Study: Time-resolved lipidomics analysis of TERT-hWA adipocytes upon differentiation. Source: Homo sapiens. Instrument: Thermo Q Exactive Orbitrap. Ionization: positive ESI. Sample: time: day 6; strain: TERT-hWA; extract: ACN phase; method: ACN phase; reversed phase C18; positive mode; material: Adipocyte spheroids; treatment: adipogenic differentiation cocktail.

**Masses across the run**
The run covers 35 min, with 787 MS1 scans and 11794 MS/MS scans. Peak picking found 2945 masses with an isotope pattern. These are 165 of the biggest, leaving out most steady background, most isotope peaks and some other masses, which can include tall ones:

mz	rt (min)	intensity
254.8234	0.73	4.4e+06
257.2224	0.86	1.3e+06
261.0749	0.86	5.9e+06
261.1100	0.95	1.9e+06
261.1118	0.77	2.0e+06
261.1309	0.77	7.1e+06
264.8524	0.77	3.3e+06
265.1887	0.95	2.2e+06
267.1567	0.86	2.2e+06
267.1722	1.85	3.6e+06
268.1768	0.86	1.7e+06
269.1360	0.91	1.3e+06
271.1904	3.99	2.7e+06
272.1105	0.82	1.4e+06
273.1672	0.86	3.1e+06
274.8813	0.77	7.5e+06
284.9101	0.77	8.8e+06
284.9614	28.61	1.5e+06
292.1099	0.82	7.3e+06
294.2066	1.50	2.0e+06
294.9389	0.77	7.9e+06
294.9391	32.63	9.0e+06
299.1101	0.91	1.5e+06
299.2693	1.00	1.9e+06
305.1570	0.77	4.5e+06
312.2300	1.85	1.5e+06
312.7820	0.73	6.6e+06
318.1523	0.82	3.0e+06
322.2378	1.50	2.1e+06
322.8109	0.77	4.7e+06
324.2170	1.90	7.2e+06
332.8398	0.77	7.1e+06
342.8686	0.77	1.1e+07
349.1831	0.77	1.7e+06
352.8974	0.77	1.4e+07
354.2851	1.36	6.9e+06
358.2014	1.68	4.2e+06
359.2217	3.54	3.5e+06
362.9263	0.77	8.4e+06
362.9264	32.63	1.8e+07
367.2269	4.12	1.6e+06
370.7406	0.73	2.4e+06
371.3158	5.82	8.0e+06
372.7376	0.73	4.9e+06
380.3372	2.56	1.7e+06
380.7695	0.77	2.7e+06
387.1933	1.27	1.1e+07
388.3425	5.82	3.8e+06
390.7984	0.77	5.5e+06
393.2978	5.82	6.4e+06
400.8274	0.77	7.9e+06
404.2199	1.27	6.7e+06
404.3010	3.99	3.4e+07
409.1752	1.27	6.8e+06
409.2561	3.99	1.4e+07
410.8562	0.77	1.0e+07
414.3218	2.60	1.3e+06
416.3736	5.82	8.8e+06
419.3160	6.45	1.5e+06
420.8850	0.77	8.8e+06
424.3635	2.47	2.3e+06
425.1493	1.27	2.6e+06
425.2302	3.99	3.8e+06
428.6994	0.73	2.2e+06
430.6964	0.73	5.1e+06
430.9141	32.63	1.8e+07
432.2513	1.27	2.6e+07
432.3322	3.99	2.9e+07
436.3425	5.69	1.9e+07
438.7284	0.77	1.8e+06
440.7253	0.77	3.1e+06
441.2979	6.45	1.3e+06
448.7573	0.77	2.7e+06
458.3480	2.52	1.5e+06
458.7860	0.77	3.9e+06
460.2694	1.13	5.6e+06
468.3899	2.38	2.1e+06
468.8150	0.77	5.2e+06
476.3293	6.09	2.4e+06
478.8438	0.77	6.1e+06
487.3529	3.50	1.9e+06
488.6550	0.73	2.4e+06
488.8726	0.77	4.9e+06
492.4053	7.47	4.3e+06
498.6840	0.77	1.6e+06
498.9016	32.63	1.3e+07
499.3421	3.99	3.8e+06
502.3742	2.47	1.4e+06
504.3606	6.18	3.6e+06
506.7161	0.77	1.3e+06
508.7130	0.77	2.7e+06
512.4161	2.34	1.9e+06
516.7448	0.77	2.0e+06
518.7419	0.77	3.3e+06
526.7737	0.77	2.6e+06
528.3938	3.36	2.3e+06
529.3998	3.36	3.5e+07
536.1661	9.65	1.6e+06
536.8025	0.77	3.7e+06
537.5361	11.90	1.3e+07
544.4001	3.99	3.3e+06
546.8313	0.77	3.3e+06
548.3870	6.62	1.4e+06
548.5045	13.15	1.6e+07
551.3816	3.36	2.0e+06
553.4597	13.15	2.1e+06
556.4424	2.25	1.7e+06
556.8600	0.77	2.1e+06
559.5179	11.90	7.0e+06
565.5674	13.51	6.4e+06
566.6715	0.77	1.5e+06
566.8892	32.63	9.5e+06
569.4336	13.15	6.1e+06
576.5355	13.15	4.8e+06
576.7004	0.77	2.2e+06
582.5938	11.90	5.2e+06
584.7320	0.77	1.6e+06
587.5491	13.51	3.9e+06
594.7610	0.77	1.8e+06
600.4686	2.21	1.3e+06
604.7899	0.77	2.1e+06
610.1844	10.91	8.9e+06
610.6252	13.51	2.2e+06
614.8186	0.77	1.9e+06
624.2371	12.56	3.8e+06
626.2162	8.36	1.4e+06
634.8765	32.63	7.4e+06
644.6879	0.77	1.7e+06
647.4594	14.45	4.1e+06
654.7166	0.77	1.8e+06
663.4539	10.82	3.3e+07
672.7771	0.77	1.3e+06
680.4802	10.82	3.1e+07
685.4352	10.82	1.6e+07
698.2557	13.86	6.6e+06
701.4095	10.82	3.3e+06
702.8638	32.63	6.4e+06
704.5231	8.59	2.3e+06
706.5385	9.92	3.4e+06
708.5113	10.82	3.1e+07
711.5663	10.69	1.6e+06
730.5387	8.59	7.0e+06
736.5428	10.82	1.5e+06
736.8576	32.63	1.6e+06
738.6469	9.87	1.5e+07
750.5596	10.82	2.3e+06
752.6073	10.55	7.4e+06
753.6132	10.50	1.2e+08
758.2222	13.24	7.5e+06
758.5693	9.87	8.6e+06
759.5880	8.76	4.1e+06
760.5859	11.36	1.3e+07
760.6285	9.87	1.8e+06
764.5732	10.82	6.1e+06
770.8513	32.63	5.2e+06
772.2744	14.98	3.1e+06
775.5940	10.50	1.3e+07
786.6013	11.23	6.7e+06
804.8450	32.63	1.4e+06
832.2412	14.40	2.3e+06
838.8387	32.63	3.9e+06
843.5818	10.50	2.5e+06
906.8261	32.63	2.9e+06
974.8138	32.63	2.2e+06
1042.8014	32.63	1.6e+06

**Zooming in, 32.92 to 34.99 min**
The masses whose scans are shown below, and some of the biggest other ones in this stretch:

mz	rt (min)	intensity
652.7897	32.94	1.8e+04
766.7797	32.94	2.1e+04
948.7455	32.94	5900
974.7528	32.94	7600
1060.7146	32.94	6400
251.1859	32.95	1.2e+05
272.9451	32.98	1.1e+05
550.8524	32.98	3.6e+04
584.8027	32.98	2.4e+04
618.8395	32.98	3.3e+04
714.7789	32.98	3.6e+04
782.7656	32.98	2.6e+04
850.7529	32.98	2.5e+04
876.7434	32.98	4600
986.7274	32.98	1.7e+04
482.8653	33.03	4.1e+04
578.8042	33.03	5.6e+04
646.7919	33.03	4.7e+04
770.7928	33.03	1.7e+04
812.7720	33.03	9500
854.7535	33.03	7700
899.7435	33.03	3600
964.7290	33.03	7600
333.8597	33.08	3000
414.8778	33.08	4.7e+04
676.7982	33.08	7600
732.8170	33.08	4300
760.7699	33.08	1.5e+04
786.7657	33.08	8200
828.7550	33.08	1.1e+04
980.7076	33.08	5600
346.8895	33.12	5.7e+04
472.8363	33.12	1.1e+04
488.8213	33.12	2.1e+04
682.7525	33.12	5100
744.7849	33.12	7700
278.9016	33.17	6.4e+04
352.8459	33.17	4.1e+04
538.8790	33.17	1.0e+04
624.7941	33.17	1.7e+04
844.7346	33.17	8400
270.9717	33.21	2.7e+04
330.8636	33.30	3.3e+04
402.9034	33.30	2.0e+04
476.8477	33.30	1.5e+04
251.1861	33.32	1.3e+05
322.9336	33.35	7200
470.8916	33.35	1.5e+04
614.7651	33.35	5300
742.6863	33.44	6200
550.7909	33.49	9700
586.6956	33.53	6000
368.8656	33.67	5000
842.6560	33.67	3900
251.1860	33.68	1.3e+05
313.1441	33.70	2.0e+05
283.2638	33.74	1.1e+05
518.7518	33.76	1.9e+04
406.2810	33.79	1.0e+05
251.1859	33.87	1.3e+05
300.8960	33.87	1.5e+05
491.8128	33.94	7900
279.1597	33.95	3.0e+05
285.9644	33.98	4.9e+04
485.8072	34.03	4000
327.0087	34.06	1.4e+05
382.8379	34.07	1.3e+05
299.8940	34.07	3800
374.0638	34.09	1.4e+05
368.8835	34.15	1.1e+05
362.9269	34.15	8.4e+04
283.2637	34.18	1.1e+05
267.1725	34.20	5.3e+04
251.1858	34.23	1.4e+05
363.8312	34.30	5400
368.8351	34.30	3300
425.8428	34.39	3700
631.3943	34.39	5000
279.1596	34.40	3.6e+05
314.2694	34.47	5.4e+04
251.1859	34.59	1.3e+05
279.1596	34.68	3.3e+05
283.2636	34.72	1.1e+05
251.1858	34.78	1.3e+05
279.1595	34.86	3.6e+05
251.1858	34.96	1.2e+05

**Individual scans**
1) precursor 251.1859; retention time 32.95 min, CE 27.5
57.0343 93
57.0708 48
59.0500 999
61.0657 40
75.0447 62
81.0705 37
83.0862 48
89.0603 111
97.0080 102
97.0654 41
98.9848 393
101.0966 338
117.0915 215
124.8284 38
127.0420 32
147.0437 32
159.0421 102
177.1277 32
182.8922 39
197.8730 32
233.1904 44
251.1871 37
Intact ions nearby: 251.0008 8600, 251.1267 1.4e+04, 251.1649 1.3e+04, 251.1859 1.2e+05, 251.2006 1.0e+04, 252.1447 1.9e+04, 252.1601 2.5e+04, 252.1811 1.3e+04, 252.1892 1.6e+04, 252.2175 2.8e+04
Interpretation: C12H27O5+; most likely C12H26O5 as [M+H]+. No structure assigned. (p = 0.95). Likely class: Organooxygen compounds.
Chance of each structure for C12H26O5 [M+H]+:
  0.31 Tetrapropylene glycol, CC(O)COC(C)COC(C)COC(C)CO
  0.06 1-[2-[2-(2-hydroxypropoxy)propoxy]propoxy]propan-2-ol, CC(O)COCC(C)OCC(C)OCC(C)O
  0.05 3-[3-[3-(3-hydroxypropoxy)propoxy]propoxy]propan-1-ol, OCCCOCCCOCCCOCCCO
  0.03 CC(O)COC(C)COCC(C)OCC(C)O
  0.55 none of these
Fragment ions:
  251.1871 = C12H27O5+ precursor
  117.0915 = C6H13O2+ (loss of C6H14O3)
  101.0966 = C6H13O+ (loss of C6H14O4)
  97.0654 = C6H9O+
  89.0603 = C4H9O2+ (loss of C8H18O3)
  83.0862 = C6H11+
  75.0447 = C3H7O2+ (loss of C9H20O3)
  61.0657 = C3H9O+ (loss of C9H18O4)
  59.0500 = C3H7O+ (loss of C9H20O4)
  57.0708 = C4H9+ (loss of C8H18O5)
  57.0343 = C3H5O+

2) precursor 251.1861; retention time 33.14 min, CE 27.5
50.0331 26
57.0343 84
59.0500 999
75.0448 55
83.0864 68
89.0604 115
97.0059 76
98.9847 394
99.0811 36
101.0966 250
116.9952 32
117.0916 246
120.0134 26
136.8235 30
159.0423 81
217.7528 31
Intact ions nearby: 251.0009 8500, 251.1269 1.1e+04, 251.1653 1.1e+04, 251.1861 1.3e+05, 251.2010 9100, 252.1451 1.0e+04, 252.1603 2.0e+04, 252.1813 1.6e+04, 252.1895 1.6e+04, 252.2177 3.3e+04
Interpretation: C12H27O5+; most likely C12H26O5 as [M+H]+. No structure assigned. (p = 0.96). Likely class: Organooxygen compounds.
Chance of each structure for C12H26O5 [M+H]+:
  0.31 Tetrapropylene glycol, CC(O)COC(C)COC(C)COC(C)CO
  0.06 1-[2-[2-(2-hydroxypropoxy)propoxy]propoxy]propan-2-ol, CC(O)COCC(C)OCC(C)OCC(C)O
  0.05 3-[3-[3-(3-hydroxypropoxy)propoxy]propoxy]propan-1-ol, OCCCOCCCOCCCOCCCO
  0.03 CC(O)COC(C)COCC(C)OCC(C)O
  0.55 none of these
Fragment ions:
  117.0916 = C6H13O2+ (loss of C6H14O3)
  101.0966 = C6H13O+ (loss of C6H14O4)
  89.0604 = C4H9O2+ (loss of C8H18O3)
  83.0864 = C6H11+
  75.0448 = C3H7O2+ (loss of C9H20O3)
  59.0500 = C3H7O+ (loss of C9H20O4)
  57.0343 = C3H5O+

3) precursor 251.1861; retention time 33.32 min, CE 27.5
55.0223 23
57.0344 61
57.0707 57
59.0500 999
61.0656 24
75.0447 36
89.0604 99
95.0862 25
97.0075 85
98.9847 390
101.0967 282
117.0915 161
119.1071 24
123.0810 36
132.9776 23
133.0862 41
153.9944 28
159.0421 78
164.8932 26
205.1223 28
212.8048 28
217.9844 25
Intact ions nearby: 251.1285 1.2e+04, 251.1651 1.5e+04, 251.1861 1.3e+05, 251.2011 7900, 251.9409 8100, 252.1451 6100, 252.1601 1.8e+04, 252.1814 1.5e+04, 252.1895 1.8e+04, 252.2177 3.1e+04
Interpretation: C12H27O5+; most likely C12H26O5 as [M+H]+. No structure assigned. (p = 0.96). Likely class: Organooxygen compounds.
Chance of each structure for C12H26O5 [M+H]+:
  0.31 Tetrapropylene glycol, CC(O)COC(C)COC(C)COC(C)CO
  0.06 1-[2-[2-(2-hydroxypropoxy)propoxy]propoxy]propan-2-ol, CC(O)COCC(C)OCC(C)OCC(C)O
  0.05 3-[3-[3-(3-hydroxypropoxy)propoxy]propoxy]propan-1-ol, OCCCOCCCOCCCOCCCO
  0.03 CC(O)COC(C)COCC(C)OCC(C)O
  0.55 none of these
Fragment ions:
  133.0862 = C6H13O3+ (loss of C6H14O2)
  117.0915 = C6H13O2+ (loss of C6H14O3)
  101.0967 = C6H13O+ (loss of C6H14O4)
  89.0604 = C4H9O2+ (loss of C8H18O3)
  59.0500 = C3H7O+ (loss of C9H20O4)
  57.0707 = C4H9+ (loss of C8H18O5)
  57.0344 = C3H5O+

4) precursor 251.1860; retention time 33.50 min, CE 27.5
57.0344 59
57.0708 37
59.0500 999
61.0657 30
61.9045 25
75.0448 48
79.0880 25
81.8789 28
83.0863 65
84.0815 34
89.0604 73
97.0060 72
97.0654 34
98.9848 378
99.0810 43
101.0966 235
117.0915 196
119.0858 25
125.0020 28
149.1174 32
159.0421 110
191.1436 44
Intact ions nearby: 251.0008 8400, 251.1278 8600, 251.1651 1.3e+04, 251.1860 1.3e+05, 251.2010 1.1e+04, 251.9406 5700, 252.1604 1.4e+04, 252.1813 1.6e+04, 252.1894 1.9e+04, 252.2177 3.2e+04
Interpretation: C12H27O5+; most likely C12H26O5 as [M+H]+. No structure assigned. (p = 0.95). Likely class: Organooxygen compounds.
Chance of each structure for C12H26O5 [M+H]+:
  0.31 Tetrapropylene glycol, CC(O)COC(C)COC(C)COC(C)CO
  0.06 1-[2-[2-(2-hydroxypropoxy)propoxy]propoxy]propan-2-ol, CC(O)COCC(C)OCC(C)OCC(C)O
  0.05 3-[3-[3-(3-hydroxypropoxy)propoxy]propoxy]propan-1-ol, OCCCOCCCOCCCOCCCO
  0.03 CC(O)COC(C)COCC(C)OCC(C)O
  0.55 none of these
Fragment ions:
  117.0915 = C6H13O2+ (loss of C6H14O3)
  101.0966 = C6H13O+ (loss of C6H14O4)
  99.0810 = C6H11O+
  89.0604 = C4H9O2+ (loss of C8H18O3)
  83.0863 = C6H11+
  75.0448 = C3H7O2+ (loss of C9H20O3)
  59.0500 = C3H7O+ (loss of C9H20O4)
  57.0344 = C3H5O+

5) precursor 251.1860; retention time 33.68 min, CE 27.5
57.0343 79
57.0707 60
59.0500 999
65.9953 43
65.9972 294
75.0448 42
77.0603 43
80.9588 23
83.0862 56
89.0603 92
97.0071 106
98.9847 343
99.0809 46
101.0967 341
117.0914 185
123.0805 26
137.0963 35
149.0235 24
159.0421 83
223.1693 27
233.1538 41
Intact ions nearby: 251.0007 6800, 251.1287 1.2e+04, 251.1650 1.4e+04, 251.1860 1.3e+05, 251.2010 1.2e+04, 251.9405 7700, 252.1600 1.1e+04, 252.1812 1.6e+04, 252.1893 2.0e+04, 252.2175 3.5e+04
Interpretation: C12H27O5+; most likely C12H26O5 as [M+H]+. No structure assigned. (p = 0.96). Likely class: Organooxygen compounds.
Chance of each structure for C12H26O5 [M+H]+:
  0.31 Tetrapropylene glycol, CC(O)COC(C)COC(C)COC(C)CO
  0.06 1-[2-[2-(2-hydroxypropoxy)propoxy]propoxy]propan-2-ol, CC(O)COCC(C)OCC(C)OCC(C)O
  0.05 3-[3-[3-(3-hydroxypropoxy)propoxy]propoxy]propan-1-ol, OCCCOCCCOCCCOCCCO
  0.03 CC(O)COC(C)COCC(C)OCC(C)O
  0.55 none of these
Fragment ions:
  117.0914 = C6H13O2+ (loss of C6H14O3)
  101.0967 = C6H13O+ (loss of C6H14O4)
  99.0809 = C6H11O+
  89.0603 = C4H9O2+ (loss of C8H18O3)
  83.0862 = C6H11+
  77.0603 = C3H9O2+ (loss of C9H18O3)
  75.0448 = C3H7O2+ (loss of C9H20O3)
  59.0500 = C3H7O+ (loss of C9H20O4)
  57.0707 = C4H9+ (loss of C8H18O5)
  57.0343 = C3H5O+

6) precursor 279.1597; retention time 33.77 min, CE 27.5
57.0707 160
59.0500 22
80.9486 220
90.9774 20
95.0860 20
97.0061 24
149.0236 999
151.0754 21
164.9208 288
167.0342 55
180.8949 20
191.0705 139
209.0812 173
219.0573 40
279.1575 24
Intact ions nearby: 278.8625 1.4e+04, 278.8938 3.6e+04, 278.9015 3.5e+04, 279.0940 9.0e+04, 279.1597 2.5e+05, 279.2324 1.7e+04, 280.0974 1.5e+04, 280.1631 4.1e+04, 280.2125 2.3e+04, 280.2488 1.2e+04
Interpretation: C16H23O4+; most likely C16H22O4 as [M+H]+. No structure assigned. (p = 0.92). Likely class: Benzene and substituted derivatives.
Chance of each structure for C16H22O4 [M+H]+:
  0.05 2-O-pentan-2-yl 1-O-propyl benzene-1,2-dicarboxylate, CCCOC(=O)c1ccccc1C(=O)OC(C)CCC
  0.04 Dibutyl phthalate, CCCCOC(=O)c1ccccc1C(=O)OCCCC
  0.03 Diisobutyl phthalate, CC(C)COC(=O)c1ccccc1C(=O)OCC(C)C
  0.88 none of these
Fragment ions:
  279.1575 = C16H23O4+ precursor
  209.0812 = C11H13O4+ (loss of C5H10)
  191.0705 = C11H11O3+ (loss of C5H12O)
  167.0342 = C8H7O4+ (loss of C8H16)
  149.0236 = C8H5O3+ (loss of C8H18O)
  57.0707 = C4H9+

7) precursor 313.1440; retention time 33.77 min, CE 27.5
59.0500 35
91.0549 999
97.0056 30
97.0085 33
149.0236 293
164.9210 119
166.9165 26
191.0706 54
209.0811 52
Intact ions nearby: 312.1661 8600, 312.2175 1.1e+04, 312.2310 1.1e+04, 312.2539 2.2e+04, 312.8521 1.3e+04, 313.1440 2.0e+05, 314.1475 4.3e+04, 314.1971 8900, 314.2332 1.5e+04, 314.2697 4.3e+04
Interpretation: [M+H]+ of C19H20O4: Benzyl butyl phthalate, CCCCOC(=O)c1ccccc1C(=O)OCc1ccccc1, or an isomer much like it. (p = 0.91). Likely class: Benzene and substituted derivatives.
Fragment ions:
  209.0811 = C11H13O4+ (loss of C8H8)
  191.0706 = C11H11O3+ (loss of C8H10O)
  149.0236 = C8H5O3+ (loss of C11H16O)
  91.0549 = C7H7+

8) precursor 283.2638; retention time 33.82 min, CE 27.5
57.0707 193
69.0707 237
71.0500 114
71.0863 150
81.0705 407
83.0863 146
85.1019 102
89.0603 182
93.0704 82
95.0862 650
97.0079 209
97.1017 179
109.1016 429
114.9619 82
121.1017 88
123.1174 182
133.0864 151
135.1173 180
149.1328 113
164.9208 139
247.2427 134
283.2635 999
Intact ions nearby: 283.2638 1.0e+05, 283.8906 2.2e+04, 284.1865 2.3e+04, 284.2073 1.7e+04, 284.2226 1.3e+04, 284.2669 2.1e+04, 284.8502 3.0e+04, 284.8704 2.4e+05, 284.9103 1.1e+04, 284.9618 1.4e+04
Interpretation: C18H35O2+; most likely C18H34O2 as [M+H]+. No structure assigned. (p = 0.92).
Fragment ions:
  283.2635 = C18H35O2+ precursor
  247.2427 = C18H31+ (loss of 2 H2O)
  149.1328 = C11H17+
  135.1173 = C10H15+
  123.1174 = C9H15+ (loss of C9H20O2)
  121.1017 = C9H13+
  109.1016 = C8H13+ (loss of C10H22O2)
  97.1017 = C7H13+ (loss of C11H22O2)
  95.0862 = C7H11+ (loss of C11H24O2)
  93.0704 = C7H9+
  85.1019 = C6H13+ (loss of C12H22O2)
  83.0863 = C6H11+
  81.0705 = C6H9+
  71.0863 = C5H11+
  71.0500 = C4H7O+
  69.0707 = C5H9+
  57.0707 = C4H9+

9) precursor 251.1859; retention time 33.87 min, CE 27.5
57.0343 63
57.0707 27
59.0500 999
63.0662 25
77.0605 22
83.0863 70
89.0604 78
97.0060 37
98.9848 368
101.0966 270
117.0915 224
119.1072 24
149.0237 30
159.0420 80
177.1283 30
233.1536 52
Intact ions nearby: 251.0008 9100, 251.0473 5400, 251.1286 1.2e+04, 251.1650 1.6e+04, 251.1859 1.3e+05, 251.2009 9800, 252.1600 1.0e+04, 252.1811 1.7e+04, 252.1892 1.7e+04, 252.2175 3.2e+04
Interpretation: C12H27O5+; most likely C12H26O5 as [M+H]+. No structure assigned. (p = 0.97). Likely class: Organooxygen compounds.
Chance of each structure for C12H26O5 [M+H]+:
  0.31 Tetrapropylene glycol, CC(O)COC(C)COC(C)COC(C)CO
  0.06 1-[2-[2-(2-hydroxypropoxy)propoxy]propoxy]propan-2-ol, CC(O)COCC(C)OCC(C)OCC(C)O
  0.05 3-[3-[3-(3-hydroxypropoxy)propoxy]propoxy]propan-1-ol, OCCCOCCCOCCCOCCCO
  0.03 CC(O)COC(C)COCC(C)OCC(C)O
  0.55 none of these
Fragment ions:
  117.0915 = C6H13O2+ (loss of C6H14O3)
  101.0966 = C6H13O+ (loss of C6H14O4)
  89.0604 = C4H9O2+ (loss of C8H18O3)
  83.0863 = C6H11+
  59.0500 = C3H7O+ (loss of C9H20O4)
  57.0343 = C3H5O+

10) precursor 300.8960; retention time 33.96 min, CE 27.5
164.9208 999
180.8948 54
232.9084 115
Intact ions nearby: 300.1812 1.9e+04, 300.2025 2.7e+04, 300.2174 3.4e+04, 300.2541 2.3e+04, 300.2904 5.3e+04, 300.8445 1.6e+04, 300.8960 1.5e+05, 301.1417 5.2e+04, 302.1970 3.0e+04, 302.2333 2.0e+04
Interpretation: Reads as inorganic or metal-containing ion. (p = 0.80)

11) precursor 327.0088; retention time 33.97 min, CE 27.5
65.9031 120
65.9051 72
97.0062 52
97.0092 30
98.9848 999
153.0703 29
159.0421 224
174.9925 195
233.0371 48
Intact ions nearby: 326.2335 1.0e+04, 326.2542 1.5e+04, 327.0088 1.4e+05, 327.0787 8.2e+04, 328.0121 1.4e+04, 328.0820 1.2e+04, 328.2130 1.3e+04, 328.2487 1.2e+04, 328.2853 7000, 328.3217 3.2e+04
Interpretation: Best ion formula, uncertain: C9H19Cl3O4P+.

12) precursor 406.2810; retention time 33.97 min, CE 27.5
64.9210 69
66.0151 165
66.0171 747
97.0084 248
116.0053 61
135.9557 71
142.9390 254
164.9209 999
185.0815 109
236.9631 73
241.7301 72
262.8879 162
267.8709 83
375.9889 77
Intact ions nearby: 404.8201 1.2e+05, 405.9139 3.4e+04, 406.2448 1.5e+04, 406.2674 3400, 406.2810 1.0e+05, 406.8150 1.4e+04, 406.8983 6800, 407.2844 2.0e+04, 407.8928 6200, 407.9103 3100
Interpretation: Best ion formula, uncertain: C20H40NO7+. This spectrum alone may not be enough to confirm it. Some main peaks are unassigned, so the spectrum may be mixed.

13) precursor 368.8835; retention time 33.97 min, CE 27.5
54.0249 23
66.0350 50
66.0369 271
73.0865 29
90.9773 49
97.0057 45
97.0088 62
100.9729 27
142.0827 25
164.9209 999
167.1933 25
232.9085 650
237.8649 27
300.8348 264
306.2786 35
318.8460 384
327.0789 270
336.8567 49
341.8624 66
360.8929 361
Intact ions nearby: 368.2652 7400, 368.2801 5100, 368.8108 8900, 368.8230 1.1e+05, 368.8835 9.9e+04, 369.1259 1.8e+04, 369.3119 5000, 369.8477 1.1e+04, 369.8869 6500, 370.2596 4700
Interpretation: Reads as inorganic or metal-containing ion. (p = 0.80) The spectrum may be mixed.

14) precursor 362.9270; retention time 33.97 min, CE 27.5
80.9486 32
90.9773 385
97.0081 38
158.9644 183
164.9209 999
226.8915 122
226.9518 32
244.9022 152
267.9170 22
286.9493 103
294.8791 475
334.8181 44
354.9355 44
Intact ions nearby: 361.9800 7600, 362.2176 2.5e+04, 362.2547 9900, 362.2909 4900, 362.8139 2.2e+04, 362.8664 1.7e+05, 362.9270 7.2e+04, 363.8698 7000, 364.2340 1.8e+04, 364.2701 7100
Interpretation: Reads as salt cluster ion. (p = 0.80) The spectrum may be mixed.

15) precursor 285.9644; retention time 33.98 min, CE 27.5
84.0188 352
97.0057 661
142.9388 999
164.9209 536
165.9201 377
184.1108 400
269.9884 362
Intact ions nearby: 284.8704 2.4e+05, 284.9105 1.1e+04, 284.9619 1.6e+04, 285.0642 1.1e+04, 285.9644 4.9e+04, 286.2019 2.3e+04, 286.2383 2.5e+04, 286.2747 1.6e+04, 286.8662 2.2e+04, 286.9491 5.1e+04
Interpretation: Reads as inorganic or metal-containing ion. (p = 0.80) The spectrum may be mixed.

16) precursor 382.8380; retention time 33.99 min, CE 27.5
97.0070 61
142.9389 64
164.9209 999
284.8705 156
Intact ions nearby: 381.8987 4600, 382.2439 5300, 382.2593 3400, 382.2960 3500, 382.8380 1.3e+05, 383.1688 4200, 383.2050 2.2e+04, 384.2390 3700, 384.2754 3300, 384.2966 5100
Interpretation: Reads as inorganic or metal-containing ion. (p = 0.80)

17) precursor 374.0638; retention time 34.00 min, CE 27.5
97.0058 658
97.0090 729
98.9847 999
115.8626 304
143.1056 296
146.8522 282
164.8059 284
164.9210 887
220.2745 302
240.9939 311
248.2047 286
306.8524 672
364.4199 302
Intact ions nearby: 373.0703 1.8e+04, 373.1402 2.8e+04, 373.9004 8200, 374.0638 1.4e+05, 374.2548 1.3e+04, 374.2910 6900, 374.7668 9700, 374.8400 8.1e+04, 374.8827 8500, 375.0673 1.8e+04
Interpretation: Reads as inorganic or metal-containing ion. This scan alone may not settle the call. (p = 0.78)

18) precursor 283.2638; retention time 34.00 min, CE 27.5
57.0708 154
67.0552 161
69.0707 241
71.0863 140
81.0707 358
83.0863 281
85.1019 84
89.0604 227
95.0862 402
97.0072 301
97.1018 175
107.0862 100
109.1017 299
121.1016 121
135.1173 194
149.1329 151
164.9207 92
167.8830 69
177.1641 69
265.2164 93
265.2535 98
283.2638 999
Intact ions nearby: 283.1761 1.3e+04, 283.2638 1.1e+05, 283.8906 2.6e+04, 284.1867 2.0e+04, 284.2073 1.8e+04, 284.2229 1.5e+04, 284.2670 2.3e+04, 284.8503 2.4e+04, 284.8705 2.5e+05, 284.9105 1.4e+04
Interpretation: C18H35O2+; most likely C18H34O2 as [M+H]+. No structure assigned. (p = 0.93).
Fragment ions:
  283.2638 = C18H35O2+ precursor
  265.2535 = C18H33O+ (loss of H2O)
  149.1329 = C11H17+
  135.1173 = C10H15+
  121.1016 = C9H13+
  109.1017 = C8H13+ (loss of C10H22O2)
  107.0862 = C8H11+
  97.1018 = C7H13+ (loss of C11H22O2)
  95.0862 = C7H11+ (loss of C11H24O2)
  85.1019 = C6H13+ (loss of C12H22O2)
  83.0863 = C6H11+
  81.0707 = C6H9+
  71.0863 = C5H11+
  69.0707 = C5H9+
  67.0552 = C5H7+
  57.0708 = C4H9+

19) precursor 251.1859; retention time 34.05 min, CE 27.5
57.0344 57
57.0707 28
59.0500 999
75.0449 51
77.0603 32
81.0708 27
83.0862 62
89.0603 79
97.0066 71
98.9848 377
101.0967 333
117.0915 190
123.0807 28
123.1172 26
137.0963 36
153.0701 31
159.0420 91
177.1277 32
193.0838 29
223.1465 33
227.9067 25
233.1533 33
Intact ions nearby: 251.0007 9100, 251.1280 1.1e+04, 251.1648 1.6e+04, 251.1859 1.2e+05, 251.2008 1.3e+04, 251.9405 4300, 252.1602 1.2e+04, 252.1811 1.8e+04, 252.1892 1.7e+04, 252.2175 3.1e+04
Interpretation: C12H27O5+; most likely C12H26O5 as [M+H]+. No structure assigned. (p = 0.96). Likely class: Organooxygen compounds.
Chance of each structure for C12H26O5 [M+H]+:
  0.31 Tetrapropylene glycol, CC(O)COC(C)COC(C)COC(C)CO
  0.06 1-[2-[2-(2-hydroxypropoxy)propoxy]propoxy]propan-2-ol, CC(O)COCC(C)OCC(C)OCC(C)O
  0.05 3-[3-[3-(3-hydroxypropoxy)propoxy]propoxy]propan-1-ol, OCCCOCCCOCCCOCCCO
  0.03 CC(O)COC(C)COCC(C)OCC(C)O
  0.55 none of these
Fragment ions:
  117.0915 = C6H13O2+ (loss of C6H14O3)
  101.0967 = C6H13O+ (loss of C6H14O4)
  89.0603 = C4H9O2+ (loss of C8H18O3)
  83.0862 = C6H11+
  75.0449 = C3H7O2+ (loss of C9H20O3)
  59.0500 = C3H7O+ (loss of C9H20O4)
  57.0344 = C3H5O+

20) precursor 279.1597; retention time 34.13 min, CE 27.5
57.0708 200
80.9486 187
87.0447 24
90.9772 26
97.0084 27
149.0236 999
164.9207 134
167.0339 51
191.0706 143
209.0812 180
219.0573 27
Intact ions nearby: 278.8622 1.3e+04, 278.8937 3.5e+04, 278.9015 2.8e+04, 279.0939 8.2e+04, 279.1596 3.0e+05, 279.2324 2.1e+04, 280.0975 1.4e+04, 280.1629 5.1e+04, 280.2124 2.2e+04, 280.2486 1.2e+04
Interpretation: C16H23O4+; most likely C16H22O4 as [M+H]+. No structure assigned. (p = 0.94). Likely class: Benzene and substituted derivatives.
Chance of each structure for C16H22O4 [M+H]+:
  0.05 2-O-pentan-2-yl 1-O-propyl benzene-1,2-dicarboxylate, CCCOC(=O)c1ccccc1C(=O)OC(C)CCC
  0.04 Dibutyl phthalate, CCCCOC(=O)c1ccccc1C(=O)OCCCC
  0.03 Diisobutyl phthalate, CC(C)COC(=O)c1ccccc1C(=O)OCC(C)C
  0.88 none of these
Fragment ions:
  209.0812 = C11H13O4+ (loss of C5H10)
  191.0706 = C11H11O3+ (loss of C5H12O)
  167.0339 = C8H7O4+ (loss of C8H16)
  149.0236 = C8H5O3+ (loss of C8H18O)
  57.0708 = C4H9+

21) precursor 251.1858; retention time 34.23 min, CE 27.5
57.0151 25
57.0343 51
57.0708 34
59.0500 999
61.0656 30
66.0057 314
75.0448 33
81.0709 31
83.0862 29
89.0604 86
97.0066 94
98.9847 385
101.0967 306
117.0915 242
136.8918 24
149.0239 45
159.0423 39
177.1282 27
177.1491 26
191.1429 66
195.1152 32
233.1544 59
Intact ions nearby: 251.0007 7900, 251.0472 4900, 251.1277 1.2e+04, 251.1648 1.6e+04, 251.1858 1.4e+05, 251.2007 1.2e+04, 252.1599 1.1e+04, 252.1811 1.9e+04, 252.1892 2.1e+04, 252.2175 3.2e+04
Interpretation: C12H27O5+; most likely C12H26O5 as [M+H]+. No structure assigned. (p = 0.95). Likely class: Organooxygen compounds.
Chance of each structure for C12H26O5 [M+H]+:
  0.31 Tetrapropylene glycol, CC(O)COC(C)COC(C)COC(C)CO
  0.06 1-[2-[2-(2-hydroxypropoxy)propoxy]propoxy]propan-2-ol, CC(O)COCC(C)OCC(C)OCC(C)O
  0.05 3-[3-[3-(3-hydroxypropoxy)propoxy]propoxy]propan-1-ol, OCCCOCCCOCCCOCCCO
  0.03 CC(O)COC(C)COCC(C)OCC(C)O
  0.55 none of these
Fragment ions:
  117.0915 = C6H13O2+ (loss of C6H14O3)
  101.0967 = C6H13O+ (loss of C6H14O4)
  89.0604 = C4H9O2+ (loss of C8H18O3)
  59.0500 = C3H7O+ (loss of C9H20O4)
  57.0343 = C3H5O+

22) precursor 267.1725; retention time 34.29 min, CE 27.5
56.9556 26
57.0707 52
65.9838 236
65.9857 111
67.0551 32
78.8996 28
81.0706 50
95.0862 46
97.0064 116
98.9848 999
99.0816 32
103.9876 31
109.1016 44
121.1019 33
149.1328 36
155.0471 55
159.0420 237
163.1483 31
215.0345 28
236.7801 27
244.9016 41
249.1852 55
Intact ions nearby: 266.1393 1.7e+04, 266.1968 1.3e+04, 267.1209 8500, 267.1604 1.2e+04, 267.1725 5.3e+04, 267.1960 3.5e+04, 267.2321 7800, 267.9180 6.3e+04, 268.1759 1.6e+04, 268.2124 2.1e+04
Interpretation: The ion is C12H28O4P+. (p = 0.99). Likely class: Organic phosphoric acids and derivatives.
Fragment ions:
  155.0471 = C4H12O4P+ (loss of C8H16)
  109.1016 = C8H13+
  98.9848 = H4O4P+ (loss of C12H24)
  95.0862 = C7H11+
  81.0706 = C6H9+
  57.0707 = C4H9+

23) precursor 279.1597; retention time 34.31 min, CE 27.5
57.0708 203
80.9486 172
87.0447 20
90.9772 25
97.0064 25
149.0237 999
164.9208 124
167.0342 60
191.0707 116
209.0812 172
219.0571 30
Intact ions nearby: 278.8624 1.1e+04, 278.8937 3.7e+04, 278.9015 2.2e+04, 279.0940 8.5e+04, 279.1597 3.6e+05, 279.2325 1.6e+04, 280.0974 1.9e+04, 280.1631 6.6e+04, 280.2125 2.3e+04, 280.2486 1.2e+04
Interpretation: C16H23O4+; most likely C16H22O4 as [M+H]+. No structure assigned. (p = 0.94). Likely class: Benzene and substituted derivatives.
Chance of each structure for C16H22O4 [M+H]+:
  0.06 2-O-pentan-2-yl 1-O-propyl benzene-1,2-dicarboxylate, CCCOC(=O)c1ccccc1C(=O)OC(C)CCC
  0.04 Dibutyl phthalate, CCCCOC(=O)c1ccccc1C(=O)OCCCC
  0.03 Diisobutyl phthalate, CC(C)COC(=O)c1ccccc1C(=O)OCC(C)C
  0.87 none of these
Fragment ions:
  209.0812 = C11H13O4+ (loss of C5H10)
  191.0707 = C11H11O3+ (loss of C5H12O)
  167.0342 = C8H7O4+ (loss of C8H16)
  149.0237 = C8H5O3+ (loss of C8H18O)
  57.0708 = C4H9+

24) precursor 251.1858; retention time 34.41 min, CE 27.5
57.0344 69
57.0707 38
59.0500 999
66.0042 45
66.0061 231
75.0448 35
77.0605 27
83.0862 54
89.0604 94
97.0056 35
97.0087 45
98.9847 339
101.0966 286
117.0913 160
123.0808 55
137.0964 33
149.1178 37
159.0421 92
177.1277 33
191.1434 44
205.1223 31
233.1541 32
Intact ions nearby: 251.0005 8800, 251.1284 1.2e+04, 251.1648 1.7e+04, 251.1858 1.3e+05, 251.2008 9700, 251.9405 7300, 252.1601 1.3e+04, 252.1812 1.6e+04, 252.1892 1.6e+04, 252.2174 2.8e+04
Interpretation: C12H27O5+; most likely C12H26O5 as [M+H]+. No structure assigned. (p = 0.95). Likely class: Organooxygen compounds.
Chance of each structure for C12H26O5 [M+H]+:
  0.31 Tetrapropylene glycol, CC(O)COC(C)COC(C)COC(C)CO
  0.06 1-[2-[2-(2-hydroxypropoxy)propoxy]propoxy]propan-2-ol, CC(O)COCC(C)OCC(C)OCC(C)O
  0.05 3-[3-[3-(3-hydroxypropoxy)propoxy]propoxy]propan-1-ol, OCCCOCCCOCCCOCCCO
  0.03 CC(O)COC(C)COCC(C)OCC(C)O
  0.55 none of these
Fragment ions:
  123.0808 = C8H11O+
  117.0913 = C6H13O2+ (loss of C6H14O3)
  101.0966 = C6H13O+ (loss of C6H14O4)
  89.0604 = C4H9O2+ (loss of C8H18O3)
  83.0862 = C6H11+
  59.0500 = C3H7O+ (loss of C9H20O4)
  57.0344 = C3H5O+

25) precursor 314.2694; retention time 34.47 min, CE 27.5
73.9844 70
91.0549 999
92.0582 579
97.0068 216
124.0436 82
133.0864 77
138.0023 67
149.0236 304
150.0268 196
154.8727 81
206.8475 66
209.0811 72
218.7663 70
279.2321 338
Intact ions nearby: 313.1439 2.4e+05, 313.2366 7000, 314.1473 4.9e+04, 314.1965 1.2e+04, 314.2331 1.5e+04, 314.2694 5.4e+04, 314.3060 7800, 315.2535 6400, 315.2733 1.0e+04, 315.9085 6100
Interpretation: The ion is C18H36NO3+. Another ion of the same compound would help confirm this. (p = 0.91).
Fragment ions:
  279.2321 = C18H31O2+ (loss of H2O + NH3)
  91.0549 = C7H7+

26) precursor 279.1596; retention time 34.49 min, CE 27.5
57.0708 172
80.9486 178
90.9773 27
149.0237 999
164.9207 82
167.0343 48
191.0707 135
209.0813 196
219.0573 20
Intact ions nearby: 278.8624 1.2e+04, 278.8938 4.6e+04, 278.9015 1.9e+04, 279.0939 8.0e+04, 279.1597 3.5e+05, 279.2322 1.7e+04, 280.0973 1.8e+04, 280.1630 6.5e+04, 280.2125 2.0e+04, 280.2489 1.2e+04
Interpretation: C16H23O4+; most likely C16H22O4 as [M+H]+. No structure assigned. (p = 0.94). Likely class: Benzene and substituted derivatives.
Chance of each structure for C16H22O4 [M+H]+:
  0.05 2-O-pentan-2-yl 1-O-propyl benzene-1,2-dicarboxylate, CCCOC(=O)c1ccccc1C(=O)OC(C)CCC
  0.04 Dibutyl phthalate, CCCCOC(=O)c1ccccc1C(=O)OCCCC
  0.03 Diisobutyl phthalate, CC(C)COC(=O)c1ccccc1C(=O)OCC(C)C
  0.88 none of these
Fragment ions:
  209.0813 = C11H13O4+ (loss of C5H10)
  191.0707 = C11H11O3+ (loss of C5H12O)
  167.0343 = C8H7O4+ (loss of C8H16)
  149.0237 = C8H5O3+ (loss of C8H18O)
  57.0708 = C4H9+

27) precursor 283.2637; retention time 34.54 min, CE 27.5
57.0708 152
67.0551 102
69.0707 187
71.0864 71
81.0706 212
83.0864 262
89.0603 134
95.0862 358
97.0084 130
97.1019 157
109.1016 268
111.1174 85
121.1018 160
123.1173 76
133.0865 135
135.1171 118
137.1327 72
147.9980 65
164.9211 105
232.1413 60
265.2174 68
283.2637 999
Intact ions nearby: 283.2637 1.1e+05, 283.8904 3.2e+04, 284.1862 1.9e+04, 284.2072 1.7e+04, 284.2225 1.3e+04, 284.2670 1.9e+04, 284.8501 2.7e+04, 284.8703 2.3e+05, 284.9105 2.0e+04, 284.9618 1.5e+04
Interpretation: C18H35O2+; most likely C18H34O2 as [M+H]+. No structure assigned. (p = 0.90).
Fragment ions:
  283.2637 = C18H35O2+ precursor
  137.1327 = C10H17+ (loss of C8H18O2)
  135.1171 = C10H15+
  123.1173 = C9H15+ (loss of C9H20O2)
  121.1018 = C9H13+
  111.1174 = C8H15+ (loss of C10H20O2)
  109.1016 = C8H13+ (loss of C10H22O2)
  97.1019 = C7H13+ (loss of C11H22O2)
  95.0862 = C7H11+ (loss of C11H24O2)
  83.0864 = C6H11+
  81.0706 = C6H9+
  71.0864 = C5H11+
  69.0707 = C5H9+
  67.0551 = C5H7+
  57.0708 = C4H9+

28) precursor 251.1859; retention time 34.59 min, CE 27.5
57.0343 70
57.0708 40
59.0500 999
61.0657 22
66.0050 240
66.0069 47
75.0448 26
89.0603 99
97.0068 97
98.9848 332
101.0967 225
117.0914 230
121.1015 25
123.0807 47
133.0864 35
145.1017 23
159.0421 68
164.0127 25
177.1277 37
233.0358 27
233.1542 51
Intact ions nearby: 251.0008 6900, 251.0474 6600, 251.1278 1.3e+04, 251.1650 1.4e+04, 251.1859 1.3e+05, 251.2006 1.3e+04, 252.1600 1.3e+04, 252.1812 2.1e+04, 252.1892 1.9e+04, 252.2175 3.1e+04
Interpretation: C12H27O5+; most likely C12H26O5 as [M+H]+. No structure assigned. (p = 0.95). Likely class: Organooxygen compounds.
Chance of each structure for C12H26O5 [M+H]+:
  0.31 Tetrapropylene glycol, CC(O)COC(C)COC(C)COC(C)CO
  0.06 1-[2-[2-(2-hydroxypropoxy)propoxy]propoxy]propan-2-ol, CC(O)COCC(C)OCC(C)OCC(C)O
  0.05 3-[3-[3-(3-hydroxypropoxy)propoxy]propoxy]propan-1-ol, OCCCOCCCOCCCOCCCO
  0.03 CC(O)COC(C)COCC(C)OCC(C)O
  0.55 none of these
Fragment ions:
  123.0807 = C8H11O+
  117.0914 = C6H13O2+ (loss of C6H14O3)
  101.0967 = C6H13O+ (loss of C6H14O4)
  89.0603 = C4H9O2+ (loss of C8H18O3)
  59.0500 = C3H7O+ (loss of C9H20O4)
  57.0708 = C4H9+ (loss of C8H18O5)
  57.0343 = C3H5O+

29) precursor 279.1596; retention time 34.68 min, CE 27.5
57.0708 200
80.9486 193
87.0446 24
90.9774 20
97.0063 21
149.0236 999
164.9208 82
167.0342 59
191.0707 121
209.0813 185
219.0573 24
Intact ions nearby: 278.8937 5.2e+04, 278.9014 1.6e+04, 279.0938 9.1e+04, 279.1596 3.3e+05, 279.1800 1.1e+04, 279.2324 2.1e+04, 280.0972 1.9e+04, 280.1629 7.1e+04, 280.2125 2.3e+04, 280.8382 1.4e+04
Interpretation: C16H23O4+; most likely C16H22O4 as [M+H]+. No structure assigned. (p = 0.94). Likely class: Benzene and substituted derivatives.
Chance of each structure for C16H22O4 [M+H]+:
  0.06 2-O-pentan-2-yl 1-O-propyl benzene-1,2-dicarboxylate, CCCOC(=O)c1ccccc1C(=O)OC(C)CCC
  0.04 Dibutyl phthalate, CCCCOC(=O)c1ccccc1C(=O)OCCCC
  0.03 Diisobutyl phthalate, CC(C)COC(=O)c1ccccc1C(=O)OCC(C)C
  0.87 none of these
Fragment ions:
  209.0813 = C11H13O4+ (loss of C5H10)
  191.0707 = C11H11O3+ (loss of C5H12O)
  167.0342 = C8H7O4+ (loss of C8H16)
  149.0236 = C8H5O3+ (loss of C8H18O)
  57.0708 = C4H9+

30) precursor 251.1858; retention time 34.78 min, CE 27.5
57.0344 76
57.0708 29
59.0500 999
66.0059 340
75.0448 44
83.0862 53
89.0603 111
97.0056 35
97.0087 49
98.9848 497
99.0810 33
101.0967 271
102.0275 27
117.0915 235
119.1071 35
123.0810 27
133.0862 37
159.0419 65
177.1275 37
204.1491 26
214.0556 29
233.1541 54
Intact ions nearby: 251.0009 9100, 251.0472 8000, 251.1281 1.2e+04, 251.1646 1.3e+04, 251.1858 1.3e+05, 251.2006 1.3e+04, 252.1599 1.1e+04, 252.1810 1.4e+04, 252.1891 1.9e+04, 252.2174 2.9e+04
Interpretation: C12H27O5+; most likely C12H26O5 as [M+H]+. No structure assigned. (p = 0.95). Likely class: Organooxygen compounds.
Chance of each structure for C12H26O5 [M+H]+:
  0.31 Tetrapropylene glycol, CC(O)COC(C)COC(C)COC(C)CO
  0.06 1-[2-[2-(2-hydroxypropoxy)propoxy]propoxy]propan-2-ol, CC(O)COCC(C)OCC(C)OCC(C)O
  0.05 3-[3-[3-(3-hydroxypropoxy)propoxy]propoxy]propan-1-ol, OCCCOCCCOCCCOCCCO
  0.03 CC(O)COC(C)COCC(C)OCC(C)O
  0.55 none of these
Fragment ions:
  117.0915 = C6H13O2+ (loss of C6H14O3)
  101.0967 = C6H13O+ (loss of C6H14O4)
  89.0603 = C4H9O2+ (loss of C8H18O3)
  83.0862 = C6H11+
  75.0448 = C3H7O2+ (loss of C9H20O3)
  59.0500 = C3H7O+ (loss of C9H20O4)
  57.0344 = C3H5O+

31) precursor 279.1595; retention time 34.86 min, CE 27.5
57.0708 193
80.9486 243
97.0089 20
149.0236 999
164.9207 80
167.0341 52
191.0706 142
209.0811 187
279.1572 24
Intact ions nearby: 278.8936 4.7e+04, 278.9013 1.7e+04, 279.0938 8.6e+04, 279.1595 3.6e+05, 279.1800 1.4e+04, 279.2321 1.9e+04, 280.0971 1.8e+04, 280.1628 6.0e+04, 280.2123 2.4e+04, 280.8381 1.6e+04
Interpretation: C16H23O4+; most likely C16H22O4 as [M+H]+. No structure assigned. (p = 0.94). Likely class: Benzene and substituted derivatives.
Chance of each structure for C16H22O4 [M+H]+:
  0.05 2-O-pentan-2-yl 1-O-propyl benzene-1,2-dicarboxylate, CCCOC(=O)c1ccccc1C(=O)OC(C)CCC
  0.04 Dibutyl phthalate, CCCCOC(=O)c1ccccc1C(=O)OCCCC
  0.03 Diisobutyl phthalate, CC(C)COC(=O)c1ccccc1C(=O)OCC(C)C
  0.88 none of these
Fragment ions:
  279.1572 = C16H23O4+ precursor
  209.0811 = C11H13O4+ (loss of C5H10)
  191.0706 = C11H11O3+ (loss of C5H12O)
  167.0341 = C8H7O4+ (loss of C8H16)
  149.0236 = C8H5O3+ (loss of C8H18O)
  57.0708 = C4H9+

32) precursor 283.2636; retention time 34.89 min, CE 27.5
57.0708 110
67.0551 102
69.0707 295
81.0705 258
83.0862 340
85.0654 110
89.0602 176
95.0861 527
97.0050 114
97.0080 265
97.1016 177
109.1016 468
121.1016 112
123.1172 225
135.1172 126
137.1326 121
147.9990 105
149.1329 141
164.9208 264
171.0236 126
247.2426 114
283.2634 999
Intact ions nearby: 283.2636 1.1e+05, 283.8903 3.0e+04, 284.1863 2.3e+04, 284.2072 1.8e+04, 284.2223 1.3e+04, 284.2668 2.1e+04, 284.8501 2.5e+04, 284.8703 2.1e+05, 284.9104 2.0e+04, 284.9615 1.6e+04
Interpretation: C18H35O2+; most likely C18H34O2 as [M+H]+. No structure assigned. (p = 0.89).
Fragment ions:
  283.2634 = C18H35O2+ precursor
  247.2426 = C18H31+ (loss of 2 H2O)
  149.1329 = C11H17+
  137.1326 = C10H17+ (loss of C8H18O2)
  135.1172 = C10H15+
  123.1172 = C9H15+ (loss of C9H20O2)
  121.1016 = C9H13+
  109.1016 = C8H13+ (loss of C10H22O2)
  97.1016 = C7H13+ (loss of C11H22O2)
  95.0861 = C7H11+ (loss of C11H24O2)
  85.0654 = C5H9O+ (loss of C13H26O)
  83.0862 = C6H11+
  81.0705 = C6H9+
  69.0707 = C5H9+
  67.0551 = C5H7+
  57.0708 = C4H9+

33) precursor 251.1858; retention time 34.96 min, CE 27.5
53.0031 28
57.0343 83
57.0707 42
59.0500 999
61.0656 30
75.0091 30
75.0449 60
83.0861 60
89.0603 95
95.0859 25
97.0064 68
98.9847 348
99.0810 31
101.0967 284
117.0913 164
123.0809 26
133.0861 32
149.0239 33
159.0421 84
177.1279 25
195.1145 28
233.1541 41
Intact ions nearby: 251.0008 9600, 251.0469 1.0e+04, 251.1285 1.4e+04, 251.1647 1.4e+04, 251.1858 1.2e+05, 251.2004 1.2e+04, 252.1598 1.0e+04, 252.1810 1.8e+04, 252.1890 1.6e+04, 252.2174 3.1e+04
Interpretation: C12H27O5+; most likely C12H26O5 as [M+H]+. No structure assigned. (p = 0.97). Likely class: Organooxygen compounds.
Chance of each structure for C12H26O5 [M+H]+:
  0.31 Tetrapropylene glycol, CC(O)COC(C)COC(C)COC(C)CO
  0.06 1-[2-[2-(2-hydroxypropoxy)propoxy]propoxy]propan-2-ol, CC(O)COCC(C)OCC(C)OCC(C)O
  0.05 3-[3-[3-(3-hydroxypropoxy)propoxy]propoxy]propan-1-ol, OCCCOCCCOCCCOCCCO
  0.03 CC(O)COC(C)COCC(C)OCC(C)O
  0.55 none of these
Fragment ions:
  117.0913 = C6H13O2+ (loss of C6H14O3)
  101.0967 = C6H13O+ (loss of C6H14O4)
  89.0603 = C4H9O2+ (loss of C8H18O3)
  83.0861 = C6H11+
  75.0449 = C3H7O2+ (loss of C9H20O3)
  59.0500 = C3H7O+ (loss of C9H20O4)
  57.0707 = C4H9+ (loss of C8H18O5)
  57.0343 = C3H5O+

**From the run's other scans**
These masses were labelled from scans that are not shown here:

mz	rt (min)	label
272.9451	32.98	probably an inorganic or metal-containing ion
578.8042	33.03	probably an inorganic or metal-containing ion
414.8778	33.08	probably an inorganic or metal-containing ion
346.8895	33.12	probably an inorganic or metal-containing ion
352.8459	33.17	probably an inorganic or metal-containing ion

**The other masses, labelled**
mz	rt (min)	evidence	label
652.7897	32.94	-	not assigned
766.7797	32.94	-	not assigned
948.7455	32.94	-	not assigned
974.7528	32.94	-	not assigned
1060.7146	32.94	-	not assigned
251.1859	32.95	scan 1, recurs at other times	probably C12H26O5 [M+H]+ (perhaps background, or a peak's tail)
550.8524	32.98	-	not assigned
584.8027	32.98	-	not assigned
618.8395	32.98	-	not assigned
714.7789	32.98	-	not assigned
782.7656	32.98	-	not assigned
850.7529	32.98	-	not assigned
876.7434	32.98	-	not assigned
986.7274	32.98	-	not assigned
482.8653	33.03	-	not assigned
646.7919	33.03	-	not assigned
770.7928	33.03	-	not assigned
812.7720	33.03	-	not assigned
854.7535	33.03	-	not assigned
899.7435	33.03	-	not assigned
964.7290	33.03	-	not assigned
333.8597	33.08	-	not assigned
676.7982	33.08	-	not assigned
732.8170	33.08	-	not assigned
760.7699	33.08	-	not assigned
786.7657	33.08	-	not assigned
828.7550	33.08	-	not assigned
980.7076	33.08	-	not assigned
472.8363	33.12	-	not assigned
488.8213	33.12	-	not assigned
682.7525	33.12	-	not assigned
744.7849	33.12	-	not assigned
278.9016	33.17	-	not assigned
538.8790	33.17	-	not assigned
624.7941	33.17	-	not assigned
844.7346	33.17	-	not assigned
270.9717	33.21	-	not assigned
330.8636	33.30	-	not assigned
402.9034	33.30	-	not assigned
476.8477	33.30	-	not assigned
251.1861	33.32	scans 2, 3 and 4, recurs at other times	probably C12H26O5 [M+H]+ (perhaps background, or a peak's tail)
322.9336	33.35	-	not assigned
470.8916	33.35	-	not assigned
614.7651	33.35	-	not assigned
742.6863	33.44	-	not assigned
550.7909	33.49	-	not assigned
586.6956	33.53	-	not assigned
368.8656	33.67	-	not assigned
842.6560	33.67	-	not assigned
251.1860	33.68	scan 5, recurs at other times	probably C12H26O5 [M+H]+ (perhaps background, or a peak's tail)
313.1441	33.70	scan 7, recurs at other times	Benzyl butyl phthalate or an isomer, C19H20O4 [M+H]+, usually a lab contaminant (perhaps background, or a peak's tail)
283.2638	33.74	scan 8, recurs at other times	probably C18H34O2 [M+H]+ (perhaps background, or a peak's tail)
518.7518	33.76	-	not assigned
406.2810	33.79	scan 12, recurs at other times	tentatively C20H40NO7+ (the spectrum may be mixed) (perhaps background, or a peak's tail)
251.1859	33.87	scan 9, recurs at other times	probably C12H26O5 [M+H]+ (perhaps background, or a peak's tail)
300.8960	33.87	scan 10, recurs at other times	probably an inorganic or metal-containing ion (perhaps background, or a peak's tail)
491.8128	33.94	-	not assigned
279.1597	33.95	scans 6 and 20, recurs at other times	probably C16H22O4 [M+H]+ (perhaps background, or a peak's tail)
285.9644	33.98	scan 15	probably an inorganic or metal-containing ion
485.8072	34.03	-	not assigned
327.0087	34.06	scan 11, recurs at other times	tentatively C9H19Cl3O4P+ (perhaps background, or a peak's tail)
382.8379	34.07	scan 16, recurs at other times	probably an inorganic or metal-containing ion (perhaps background, or a peak's tail)
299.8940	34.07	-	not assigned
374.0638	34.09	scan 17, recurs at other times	probably an inorganic or metal-containing ion (perhaps background, or a peak's tail)
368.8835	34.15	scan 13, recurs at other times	probably an inorganic or metal-containing ion (perhaps background, or a peak's tail)
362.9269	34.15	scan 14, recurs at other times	probably a salt cluster ion (perhaps background, or a peak's tail)
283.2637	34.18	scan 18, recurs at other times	probably C18H34O2 [M+H]+ (perhaps background, or a peak's tail)
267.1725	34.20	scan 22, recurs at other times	C12H28O4P+ (perhaps background, or a peak's tail)
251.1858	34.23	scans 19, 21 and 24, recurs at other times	probably C12H26O5 [M+H]+ (perhaps background, or a peak's tail)
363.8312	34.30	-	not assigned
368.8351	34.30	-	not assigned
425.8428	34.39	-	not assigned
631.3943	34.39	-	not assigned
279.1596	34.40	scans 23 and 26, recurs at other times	probably C16H22O4 [M+H]+ (perhaps background, or a peak's tail)
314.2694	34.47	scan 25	probably C18H36NO3+
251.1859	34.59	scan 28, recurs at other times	probably C12H26O5 [M+H]+ (perhaps background, or a peak's tail)
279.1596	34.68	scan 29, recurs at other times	probably C16H22O4 [M+H]+ (perhaps background, or a peak's tail)
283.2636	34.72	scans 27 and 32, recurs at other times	probably C18H34O2 [M+H]+ (perhaps background, or a peak's tail)
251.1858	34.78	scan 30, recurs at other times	probably C12H26O5 [M+H]+ (perhaps background, or a peak's tail)
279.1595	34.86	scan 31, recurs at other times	probably C16H22O4 [M+H]+ (perhaps background, or a peak's tail)
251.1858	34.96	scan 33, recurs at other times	probably C12H26O5 [M+H]+ (perhaps background, or a peak's tail)